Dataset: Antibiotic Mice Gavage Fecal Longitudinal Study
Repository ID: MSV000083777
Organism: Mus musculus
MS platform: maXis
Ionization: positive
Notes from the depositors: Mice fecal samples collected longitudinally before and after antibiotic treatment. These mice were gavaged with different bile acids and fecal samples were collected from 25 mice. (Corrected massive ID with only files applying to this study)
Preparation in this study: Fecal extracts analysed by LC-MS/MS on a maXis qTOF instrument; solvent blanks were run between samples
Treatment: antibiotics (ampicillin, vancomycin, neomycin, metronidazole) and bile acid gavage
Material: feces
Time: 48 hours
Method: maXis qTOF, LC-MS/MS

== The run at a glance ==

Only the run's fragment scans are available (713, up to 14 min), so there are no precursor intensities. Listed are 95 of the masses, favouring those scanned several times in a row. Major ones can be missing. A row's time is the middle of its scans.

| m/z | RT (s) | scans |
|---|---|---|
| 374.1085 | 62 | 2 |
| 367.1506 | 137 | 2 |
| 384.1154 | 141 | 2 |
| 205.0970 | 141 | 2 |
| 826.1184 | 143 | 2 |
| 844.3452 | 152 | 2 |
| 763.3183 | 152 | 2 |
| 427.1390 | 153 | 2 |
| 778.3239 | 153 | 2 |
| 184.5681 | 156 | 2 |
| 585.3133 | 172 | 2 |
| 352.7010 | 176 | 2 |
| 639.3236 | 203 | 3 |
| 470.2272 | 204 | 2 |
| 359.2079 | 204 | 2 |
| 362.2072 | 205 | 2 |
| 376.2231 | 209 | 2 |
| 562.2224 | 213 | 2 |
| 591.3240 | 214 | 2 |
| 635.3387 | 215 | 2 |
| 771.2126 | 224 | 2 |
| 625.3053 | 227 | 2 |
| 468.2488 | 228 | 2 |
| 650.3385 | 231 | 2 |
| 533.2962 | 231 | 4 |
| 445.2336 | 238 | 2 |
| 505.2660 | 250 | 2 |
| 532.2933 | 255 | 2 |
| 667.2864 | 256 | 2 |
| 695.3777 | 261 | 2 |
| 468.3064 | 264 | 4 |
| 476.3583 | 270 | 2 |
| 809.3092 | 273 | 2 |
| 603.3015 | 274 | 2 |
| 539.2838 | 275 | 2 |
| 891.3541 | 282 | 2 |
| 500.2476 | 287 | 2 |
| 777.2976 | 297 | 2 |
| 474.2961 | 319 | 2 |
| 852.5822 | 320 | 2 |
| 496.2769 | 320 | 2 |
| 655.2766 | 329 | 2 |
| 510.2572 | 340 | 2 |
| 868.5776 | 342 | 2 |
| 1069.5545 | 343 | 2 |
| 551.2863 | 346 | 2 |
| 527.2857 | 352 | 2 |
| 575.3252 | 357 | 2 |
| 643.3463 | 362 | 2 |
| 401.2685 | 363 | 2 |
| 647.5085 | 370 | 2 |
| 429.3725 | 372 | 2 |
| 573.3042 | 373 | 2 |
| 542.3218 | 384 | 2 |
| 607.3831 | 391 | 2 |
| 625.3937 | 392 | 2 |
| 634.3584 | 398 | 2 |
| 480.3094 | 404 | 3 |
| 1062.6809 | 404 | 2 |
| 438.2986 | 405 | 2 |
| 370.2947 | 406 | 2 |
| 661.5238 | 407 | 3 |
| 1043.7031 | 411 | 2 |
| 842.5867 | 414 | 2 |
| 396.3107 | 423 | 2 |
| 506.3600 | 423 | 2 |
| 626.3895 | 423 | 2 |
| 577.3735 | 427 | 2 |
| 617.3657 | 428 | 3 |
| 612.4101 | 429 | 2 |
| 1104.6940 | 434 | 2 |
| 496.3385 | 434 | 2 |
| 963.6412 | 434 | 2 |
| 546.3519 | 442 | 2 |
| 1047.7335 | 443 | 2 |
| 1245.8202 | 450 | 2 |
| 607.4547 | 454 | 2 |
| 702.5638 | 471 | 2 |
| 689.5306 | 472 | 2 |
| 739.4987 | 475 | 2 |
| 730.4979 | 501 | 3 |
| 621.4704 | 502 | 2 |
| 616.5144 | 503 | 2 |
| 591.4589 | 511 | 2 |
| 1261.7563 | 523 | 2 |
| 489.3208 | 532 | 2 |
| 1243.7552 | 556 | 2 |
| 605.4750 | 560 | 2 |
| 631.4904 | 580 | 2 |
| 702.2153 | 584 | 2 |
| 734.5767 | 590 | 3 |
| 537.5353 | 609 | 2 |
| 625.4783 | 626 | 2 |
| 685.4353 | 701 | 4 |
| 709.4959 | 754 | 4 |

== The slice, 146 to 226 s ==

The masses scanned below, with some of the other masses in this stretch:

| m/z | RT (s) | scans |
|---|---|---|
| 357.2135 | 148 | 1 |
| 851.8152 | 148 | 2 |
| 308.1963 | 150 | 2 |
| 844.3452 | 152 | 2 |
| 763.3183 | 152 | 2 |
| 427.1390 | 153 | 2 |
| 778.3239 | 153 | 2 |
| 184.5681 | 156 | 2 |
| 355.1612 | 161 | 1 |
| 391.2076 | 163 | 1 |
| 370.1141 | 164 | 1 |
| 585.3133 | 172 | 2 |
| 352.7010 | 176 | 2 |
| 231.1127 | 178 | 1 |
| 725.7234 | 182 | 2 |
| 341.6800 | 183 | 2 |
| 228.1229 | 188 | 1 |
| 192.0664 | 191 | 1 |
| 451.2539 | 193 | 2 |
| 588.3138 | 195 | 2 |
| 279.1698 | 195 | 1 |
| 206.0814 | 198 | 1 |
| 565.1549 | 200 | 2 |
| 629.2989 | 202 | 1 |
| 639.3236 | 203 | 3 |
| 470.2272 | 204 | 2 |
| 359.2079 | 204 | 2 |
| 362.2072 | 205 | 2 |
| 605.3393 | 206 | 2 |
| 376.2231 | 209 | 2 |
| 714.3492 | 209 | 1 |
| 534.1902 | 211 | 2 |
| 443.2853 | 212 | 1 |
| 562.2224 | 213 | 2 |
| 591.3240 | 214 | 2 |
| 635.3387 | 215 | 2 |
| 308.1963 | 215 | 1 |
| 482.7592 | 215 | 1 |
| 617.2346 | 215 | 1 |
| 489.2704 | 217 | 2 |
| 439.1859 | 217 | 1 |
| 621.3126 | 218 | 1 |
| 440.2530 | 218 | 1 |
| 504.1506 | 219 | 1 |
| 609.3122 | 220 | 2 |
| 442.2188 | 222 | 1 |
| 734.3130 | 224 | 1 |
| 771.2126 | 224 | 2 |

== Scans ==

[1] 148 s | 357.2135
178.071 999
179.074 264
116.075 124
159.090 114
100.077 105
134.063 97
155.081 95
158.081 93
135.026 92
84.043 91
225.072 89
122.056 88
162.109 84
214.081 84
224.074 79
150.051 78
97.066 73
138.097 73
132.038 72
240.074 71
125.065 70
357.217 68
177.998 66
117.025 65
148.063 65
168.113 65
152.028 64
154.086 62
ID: Fragments with one fitting formula: 168.113 C8H14N3O+, 158.081 C7H12NO3+.

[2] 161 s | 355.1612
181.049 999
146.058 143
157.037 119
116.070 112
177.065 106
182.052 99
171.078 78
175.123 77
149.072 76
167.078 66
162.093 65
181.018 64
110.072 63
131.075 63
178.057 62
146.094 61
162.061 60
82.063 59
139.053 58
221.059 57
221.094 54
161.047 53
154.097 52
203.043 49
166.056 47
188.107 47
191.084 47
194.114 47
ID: Ion formula probably C15H23N4O6+. Likely class: Carboxylic acids and derivatives.
Peaks:
- 194.114: C6H16N3O4+
- 188.107: C12H14NO+
- 181.049: C9H9O4+
- 177.065: C9H9N2O2+
- 175.123: C11H15N2+
- 157.037: C6H7NO4+•
- 154.097: C7H12N3O+
- 146.058: C7H6N4+•
- 116.070: C5H10NO2+
- 110.072: C5H8N3+

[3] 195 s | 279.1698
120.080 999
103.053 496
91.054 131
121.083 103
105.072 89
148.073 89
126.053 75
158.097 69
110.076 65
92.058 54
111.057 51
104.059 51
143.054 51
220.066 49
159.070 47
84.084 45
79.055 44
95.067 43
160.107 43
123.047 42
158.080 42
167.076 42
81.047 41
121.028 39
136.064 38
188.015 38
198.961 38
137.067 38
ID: Ion C15H23N2O3+, likely [M+H]+ of C15H22N2O3; structure open. Likely class: Carboxylic acids and derivatives.
Peaks:
- 158.097: C11H12N+
- 120.080: C8H10N+
- 91.054: C7H7+
- 79.055: C6H7+

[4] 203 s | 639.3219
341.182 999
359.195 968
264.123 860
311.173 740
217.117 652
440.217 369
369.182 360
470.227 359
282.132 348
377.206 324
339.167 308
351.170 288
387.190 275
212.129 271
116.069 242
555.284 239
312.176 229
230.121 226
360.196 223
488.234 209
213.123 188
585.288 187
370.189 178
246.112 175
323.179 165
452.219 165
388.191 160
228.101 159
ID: Ion C30H47N4O11+, likely [M+H]+ of C30H46N4O11; structure open.
Peaks:
- 585.288: C27H43N3O11+•
- 555.284: C29H39N4O7+
- 488.234: C22H36N2O10+•
- 452.219: C27H32O6+•
- 388.191: C13H30N3O10+
- 387.190: C21H27N2O5+
- 377.206: C20H29N2O5+
- 370.189: C21H26N2O4+•
- 369.182: C21H25N2O4+
- 359.195: C20H27N2O4+
- 351.170: C21H23N2O3+
- 341.182: C15H25N4O5+
- 339.167: C15H23N4O5+
- 323.179: C25H23+
- 264.123: C14H18NO4+
- 246.112: C14H16NO3+
- 228.101: C14H14NO2+
- 213.123: C10H17N2O3+
- 212.129: C11H18NO3+
Possible structures for C30H46N4O11 [M+H]+ (probability):
- 15% CC(C)CC(NC(=O)C(Cc1ccccc1)NCC(=O)C(O)C(O)C(O)CO)C(=O)NC(C(=O)N1CCCC1C(=O)O)C(C)O (in silico)
- 85% something else

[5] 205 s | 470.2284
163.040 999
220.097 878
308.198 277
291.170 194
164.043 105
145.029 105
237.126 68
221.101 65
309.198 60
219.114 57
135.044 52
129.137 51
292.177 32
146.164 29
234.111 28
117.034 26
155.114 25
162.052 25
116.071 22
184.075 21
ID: Di-caffeoyl-spermidine, C25H31N3O6, [M+H]+, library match (level 2). SMILES O=C(C=Cc1ccc(O)c(O)c1)NCCCCNCCCNC(=O)C=Cc1ccc(O)c(O)c1.
Peaks:
- 308.198: C16H26N3O3+
- 291.170: C16H23N2O3+
- 220.097: C12H14NO3+
- 163.040: C9H7O3+ caffeoyl acylium
- 146.164: C7H20N3+

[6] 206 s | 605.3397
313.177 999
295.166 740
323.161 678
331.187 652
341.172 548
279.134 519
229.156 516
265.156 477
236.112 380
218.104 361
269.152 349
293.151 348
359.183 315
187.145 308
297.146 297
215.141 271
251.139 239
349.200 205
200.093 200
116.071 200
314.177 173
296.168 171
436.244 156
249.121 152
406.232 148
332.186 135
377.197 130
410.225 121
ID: Ion C27H49N4O11+, likely [M+H]+ of C27H48N4O11; structure open. Likely class: Carboxylic acids and derivatives.
Peaks:
- 436.244: C24H36O7+•
- 349.200: C20H29O5+
- 341.172: C16H25N2O6+
- 332.186: C19H26NO4+
- 331.187: C15H27N2O6+
- 323.161: C16H23N2O5+
- 297.146: C17H19N3O2+•
- 295.166: C15H23N2O4+
- 293.151: C18H19N3O+•
- 279.134: C14H19N2O4+
- 265.156: C17H19N3+•
- 251.139: C13H19N2O3+
- 236.112: C9H18NO6+
- 229.156: C11H21N2O3+
- 218.104: C12H14N2O2+•
- 215.141: C13H17N3+•
- 200.093: C12H12N2O+•
- 116.071: C5H10NO2+

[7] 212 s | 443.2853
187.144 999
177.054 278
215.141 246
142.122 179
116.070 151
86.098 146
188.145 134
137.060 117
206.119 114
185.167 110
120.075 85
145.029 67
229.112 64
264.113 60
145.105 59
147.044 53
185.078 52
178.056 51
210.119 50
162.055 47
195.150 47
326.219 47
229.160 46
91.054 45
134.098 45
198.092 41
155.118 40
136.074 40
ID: Ion formula probably C21H39N4O6+.
Peaks:
- 215.141: C13H17N3+•
- 195.150: C11H19N2O+
- 187.144: C9H19N2O2+
- 185.078: C4H13N2O6+
- 177.054: C10H9O3+
- 162.055: C9H8NO2+
- 155.118: C8H15N2O+
- 147.044: C9H7O2+
- 142.122: C8H16NO+
- 137.060: C8H9O2+
- 116.070: C5H10NO2+
- 91.054: C7H7+

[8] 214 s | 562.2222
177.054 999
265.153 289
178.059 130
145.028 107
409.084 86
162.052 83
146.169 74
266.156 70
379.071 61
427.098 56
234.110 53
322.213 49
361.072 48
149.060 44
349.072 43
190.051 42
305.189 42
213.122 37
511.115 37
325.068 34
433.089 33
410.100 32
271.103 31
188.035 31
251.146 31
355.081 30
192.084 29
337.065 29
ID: Ion C27H36N3O8S+, likely [M+H]+ of C27H35N3O8S; structure open. Likely class: Cinnamic acids and derivatives.
Peaks:
- 322.213: C17H28N3O3+
- 265.153: C14H21N2O3+
- 190.051: C10H8NO3+
- 177.054: C10H9O3+
- 149.060: C9H9O2+
- 145.028: C9H5O2+
Possible structures for C27H35N3O8S [M+H]+ (probability):
- 17% COc1cc(C=CC(=O)NCCCCNC(=O)CC(SCC(N)C(=O)O)c2ccc(O)c(OC)c2)ccc1O (in silico)
- 83% something else

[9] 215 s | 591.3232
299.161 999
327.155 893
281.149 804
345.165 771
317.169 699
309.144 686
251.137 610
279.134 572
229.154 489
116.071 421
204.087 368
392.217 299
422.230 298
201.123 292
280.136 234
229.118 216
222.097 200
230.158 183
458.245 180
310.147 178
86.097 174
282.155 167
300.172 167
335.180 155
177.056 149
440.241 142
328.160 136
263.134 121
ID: Ion C26H47N4O11+, likely [M+H]+ of C26H46N4O11; structure open.
Peaks:
- 422.230: C23H34O7+•
- 392.217: C22H32O6+•
- 345.165: C15H25N2O7+
- 335.180: C14H27N2O7+
- 327.155: C15H23N2O6+
- 317.169: C14H25N2O6+
- 309.144: C15H21N2O5+
- 299.161: C14H23N2O5+
- 281.149: C14H21N2O4+
- 279.134: C14H19N2O4+
- 263.134: C9H19N4O5+
- 251.137: C13H19N2O3+
- 229.154: C11H21N2O3+
- 229.118: C10H17N2O4+
- 222.097: C8H16NO6+
- 204.087: C8H14NO5+
- 201.123: C9H17N2O3+
- 177.056: C13H7N+•
- 116.071: C5H10NO2+

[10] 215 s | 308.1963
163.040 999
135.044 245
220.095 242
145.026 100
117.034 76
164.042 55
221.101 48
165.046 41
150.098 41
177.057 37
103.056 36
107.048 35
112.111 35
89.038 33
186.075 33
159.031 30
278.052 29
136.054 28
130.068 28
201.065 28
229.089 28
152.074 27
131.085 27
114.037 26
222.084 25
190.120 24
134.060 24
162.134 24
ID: Ion C16H26N3O3+, likely [M+H]+ of C16H25N3O3; structure open.
Peaks:
- 163.040: C9H7O3+
- 135.044: C8H7O2+
- 117.034: C8H5O+
Possible structures for C16H25N3O3 [M+H]+ (probability):
- 27% N-caffeoylspermidine, NCCCCNCCCNC(=O)C=Cc1ccc(O)c(O)c1
- 7% NCCCNCCCCNC(=O)C=Cc1ccc(O)c(O)c1 (in silico)
- 66% something else

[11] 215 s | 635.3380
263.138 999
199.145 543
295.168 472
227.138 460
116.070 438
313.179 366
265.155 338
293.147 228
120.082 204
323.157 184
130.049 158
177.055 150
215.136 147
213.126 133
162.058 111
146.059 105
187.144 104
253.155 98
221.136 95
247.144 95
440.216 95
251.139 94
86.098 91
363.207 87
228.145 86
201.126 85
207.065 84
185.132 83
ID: Fragments with one fitting formula: 130.049 C5H8NO3+, 120.082 C8H10N+, 116.070 C5H10NO2+.

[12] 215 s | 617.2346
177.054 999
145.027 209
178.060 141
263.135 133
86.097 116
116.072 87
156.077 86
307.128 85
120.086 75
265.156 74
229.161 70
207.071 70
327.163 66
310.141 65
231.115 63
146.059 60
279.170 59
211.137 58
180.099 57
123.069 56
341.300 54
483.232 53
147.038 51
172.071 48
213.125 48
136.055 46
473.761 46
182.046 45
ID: The ion is C30H37N2O12+. This scan alone may not settle the call.
Peaks:
- 327.163: C13H27O9+
- 307.128: C15H19N2O5+
- 279.170: C15H23N2O3+
- 177.054: C10H9O3+
- 145.027: C9H5O2+
- 86.097: C5H12N+

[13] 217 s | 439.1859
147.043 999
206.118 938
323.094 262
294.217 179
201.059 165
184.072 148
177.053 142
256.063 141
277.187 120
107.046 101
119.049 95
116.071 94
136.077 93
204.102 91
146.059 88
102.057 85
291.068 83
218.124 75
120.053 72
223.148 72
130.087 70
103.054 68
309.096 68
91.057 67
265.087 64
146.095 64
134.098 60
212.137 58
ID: Ion formula probably C24H27N2O6+. This scan alone may not settle the call.
Peaks:
- 323.094: C22H13NO2+•
- 265.087: C17H13O3+
- 223.148: C17H19+
- 206.118: C12H16NO2+
- 204.102: C12H14NO2+
- 147.043: C9H7O2+
- 146.059: C9H8NO+
- 119.049: C8H7O+
- 116.071: C5H10NO2+
- 103.054: C8H7+

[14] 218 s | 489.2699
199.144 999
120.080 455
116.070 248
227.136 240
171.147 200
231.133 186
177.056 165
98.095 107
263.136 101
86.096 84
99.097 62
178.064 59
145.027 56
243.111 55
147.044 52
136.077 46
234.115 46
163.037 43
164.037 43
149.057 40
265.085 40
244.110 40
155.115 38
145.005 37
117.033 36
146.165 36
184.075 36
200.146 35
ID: The ion is C25H37N4O6+. This scan alone may not settle the call.
Peaks:
- 263.136: C9H19N4O5+
- 231.133: C10H19N2O4+
- 227.136: C6H19N4O5+
- 199.144: C10H19N2O2+
- 178.064: C13H8N+
- 147.044: C9H7O2+
- 120.080: C8H10N+
- 116.070: C5H10NO2+
- 86.096: C5H12N+

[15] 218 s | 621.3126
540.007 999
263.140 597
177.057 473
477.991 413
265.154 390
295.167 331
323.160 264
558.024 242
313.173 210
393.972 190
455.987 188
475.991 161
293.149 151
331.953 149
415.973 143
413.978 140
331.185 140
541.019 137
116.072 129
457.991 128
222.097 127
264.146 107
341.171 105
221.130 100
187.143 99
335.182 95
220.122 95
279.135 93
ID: Ion formula probably C30H45N4O10+. Another ion of the same compound would help confirm this. Some main peaks are unassigned, so the spectrum may be mixed.

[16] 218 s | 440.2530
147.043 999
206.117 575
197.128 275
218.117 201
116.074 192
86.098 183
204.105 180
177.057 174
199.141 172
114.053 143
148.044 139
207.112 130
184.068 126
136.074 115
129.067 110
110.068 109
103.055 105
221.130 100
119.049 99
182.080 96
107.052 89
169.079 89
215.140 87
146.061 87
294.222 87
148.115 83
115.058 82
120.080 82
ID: Ion formula probably C25H34N3O4+.
Peaks:
- 294.222: C21H28N+
- 218.117: C13H16NO2+
- 207.112: C11H15N2O2+
- 206.117: C12H16NO2+
- 197.128: C10H17N2O2+
- 182.080: C9H12NO3+
- 177.057: C13H7N+•
- 147.043: C9H7O2+
- 146.061: C9H8NO+
- 120.080: C8H10N+
- 119.049: C8H7O+
- 103.055: C8H7+
Possible structures for C25H33N3O4 [M+H]+ (probability):
- 12% O=C(C=Cc1ccc(O)cc1)NCCCCNCCCNC(=O)CCc1ccc(O)cc1 (in silico)
- 88% something else

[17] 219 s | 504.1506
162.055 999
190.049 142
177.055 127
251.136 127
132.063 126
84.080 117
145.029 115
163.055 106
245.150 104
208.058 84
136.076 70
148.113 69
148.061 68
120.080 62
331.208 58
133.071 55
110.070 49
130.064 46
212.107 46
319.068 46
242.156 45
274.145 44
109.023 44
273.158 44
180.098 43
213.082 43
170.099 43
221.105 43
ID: Ion formula probably C24H26NO11+. This scan alone may not settle the call.
Peaks:
- 274.145: C16H20NO3+
- 212.107: C14H14NO+
- 190.049: C10H8NO3+
- 177.055: C10H9O3+
- 163.055: C13H7+
- 162.055: C9H8NO2+
- 148.061: C5H10NO4+
- 145.029: C9H5O2+
- 136.076: C8H10NO+
- 130.064: C9H8N+
- 84.080: C5H10N+

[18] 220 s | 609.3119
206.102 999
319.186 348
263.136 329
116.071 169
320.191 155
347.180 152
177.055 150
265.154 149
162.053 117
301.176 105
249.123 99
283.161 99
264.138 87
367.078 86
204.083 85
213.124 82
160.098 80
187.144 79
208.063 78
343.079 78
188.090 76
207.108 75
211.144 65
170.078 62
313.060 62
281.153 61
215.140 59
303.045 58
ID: Ion C29H45N4O10+, likely [M+H]+ of C29H44N4O10; structure open. This scan alone may not settle the call.
Peaks:
- 367.078: C15H15N2O9+
- 347.180: C15H27N2O7+
- 319.186: C14H27N2O6+
- 301.176: C14H25N2O5+
- 283.161: C9H23N4O6+
- 281.153: C19H21O2+
- 265.154: C14H21N2O3+
- 249.123: C13H17N2O3+
- 215.140: C10H19N2O3+
- 213.124: C10H17N2O3+
- 211.144: C11H19N2O2+
- 206.102: C8H16NO5+
- 187.144: C9H19N2O2+
- 177.055: C10H9O3+
- 170.078: C3H12N3O5+
- 162.053: C7H6N4O+•
- 116.071: C5H10NO2+

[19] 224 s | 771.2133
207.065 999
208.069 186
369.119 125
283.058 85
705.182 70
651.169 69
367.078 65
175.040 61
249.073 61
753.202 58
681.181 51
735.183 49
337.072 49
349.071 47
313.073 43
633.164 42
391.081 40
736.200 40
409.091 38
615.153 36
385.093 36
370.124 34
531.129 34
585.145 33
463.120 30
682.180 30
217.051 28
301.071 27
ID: The ion is C37H39O18+.
Peaks:
- 753.202: C37H37O17+ (loss of H2O)
- 705.182: C36H33O15+
- 681.181: C34H33O15+ (loss of C3H6O3)
- 651.169: C33H31O14+
- 633.164: C26H33O18+
- 391.081: C22H15O7+
- 369.119: C17H21O9+
- 349.071: C20H13O6+
- 337.072: C19H13O6+
- 207.065: C11H11O4+

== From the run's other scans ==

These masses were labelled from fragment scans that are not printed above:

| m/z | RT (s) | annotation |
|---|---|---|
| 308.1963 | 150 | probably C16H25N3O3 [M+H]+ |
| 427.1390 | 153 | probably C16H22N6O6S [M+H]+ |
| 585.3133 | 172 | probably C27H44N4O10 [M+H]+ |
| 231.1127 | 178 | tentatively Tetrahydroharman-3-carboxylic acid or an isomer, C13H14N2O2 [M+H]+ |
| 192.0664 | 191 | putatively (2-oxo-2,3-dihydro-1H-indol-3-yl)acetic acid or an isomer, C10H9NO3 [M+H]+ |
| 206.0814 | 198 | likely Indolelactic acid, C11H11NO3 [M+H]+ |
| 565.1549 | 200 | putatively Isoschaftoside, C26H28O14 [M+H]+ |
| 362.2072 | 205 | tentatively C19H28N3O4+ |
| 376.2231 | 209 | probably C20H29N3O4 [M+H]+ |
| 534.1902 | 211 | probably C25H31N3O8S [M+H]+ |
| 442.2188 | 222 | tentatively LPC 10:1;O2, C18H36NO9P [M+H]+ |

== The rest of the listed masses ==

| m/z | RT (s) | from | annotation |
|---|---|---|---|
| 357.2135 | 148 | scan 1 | unassigned |
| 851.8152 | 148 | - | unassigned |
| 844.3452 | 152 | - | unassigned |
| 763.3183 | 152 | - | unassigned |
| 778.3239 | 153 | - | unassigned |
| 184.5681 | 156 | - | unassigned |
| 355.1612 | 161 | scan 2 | tentatively C15H23N4O6+ |
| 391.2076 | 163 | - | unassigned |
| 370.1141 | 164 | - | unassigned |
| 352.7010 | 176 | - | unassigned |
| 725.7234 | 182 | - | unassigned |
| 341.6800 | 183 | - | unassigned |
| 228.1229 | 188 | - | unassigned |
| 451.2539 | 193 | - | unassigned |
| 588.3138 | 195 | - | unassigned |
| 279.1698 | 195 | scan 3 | probably C15H22N2O3 [M+H]+ |
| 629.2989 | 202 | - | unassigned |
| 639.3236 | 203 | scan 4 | probably C30H46N4O11 [M+H]+ |
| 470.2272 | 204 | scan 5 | putatively Di-caffeoyl-spermidine, C25H31N3O6 [M+H]+ |
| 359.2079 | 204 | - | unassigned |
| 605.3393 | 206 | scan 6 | probably C27H48N4O11 [M+H]+ |
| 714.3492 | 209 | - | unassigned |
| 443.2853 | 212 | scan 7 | tentatively C21H39N4O6+ |
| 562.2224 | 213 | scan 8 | probably C27H35N3O8S [M+H]+ |
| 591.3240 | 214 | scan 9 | probably C26H46N4O11 [M+H]+ |
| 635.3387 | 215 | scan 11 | unassigned |
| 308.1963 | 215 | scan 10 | probably C16H25N3O3 [M+H]+ |
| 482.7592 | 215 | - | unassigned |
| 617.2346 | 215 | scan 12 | probably C30H37N2O12+ |
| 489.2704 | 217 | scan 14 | probably C25H37N4O6+ |
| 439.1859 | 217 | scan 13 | tentatively C24H27N2O6+ |
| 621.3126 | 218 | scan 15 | tentatively C30H45N4O10+ (the spectrum may be mixed) |
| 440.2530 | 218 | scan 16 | tentatively C25H34N3O4+ |
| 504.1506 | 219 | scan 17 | tentatively C24H26NO11+ |
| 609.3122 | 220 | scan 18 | probably C29H44N4O10 [M+H]+ |
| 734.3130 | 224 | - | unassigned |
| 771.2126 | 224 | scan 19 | C37H39O18+ |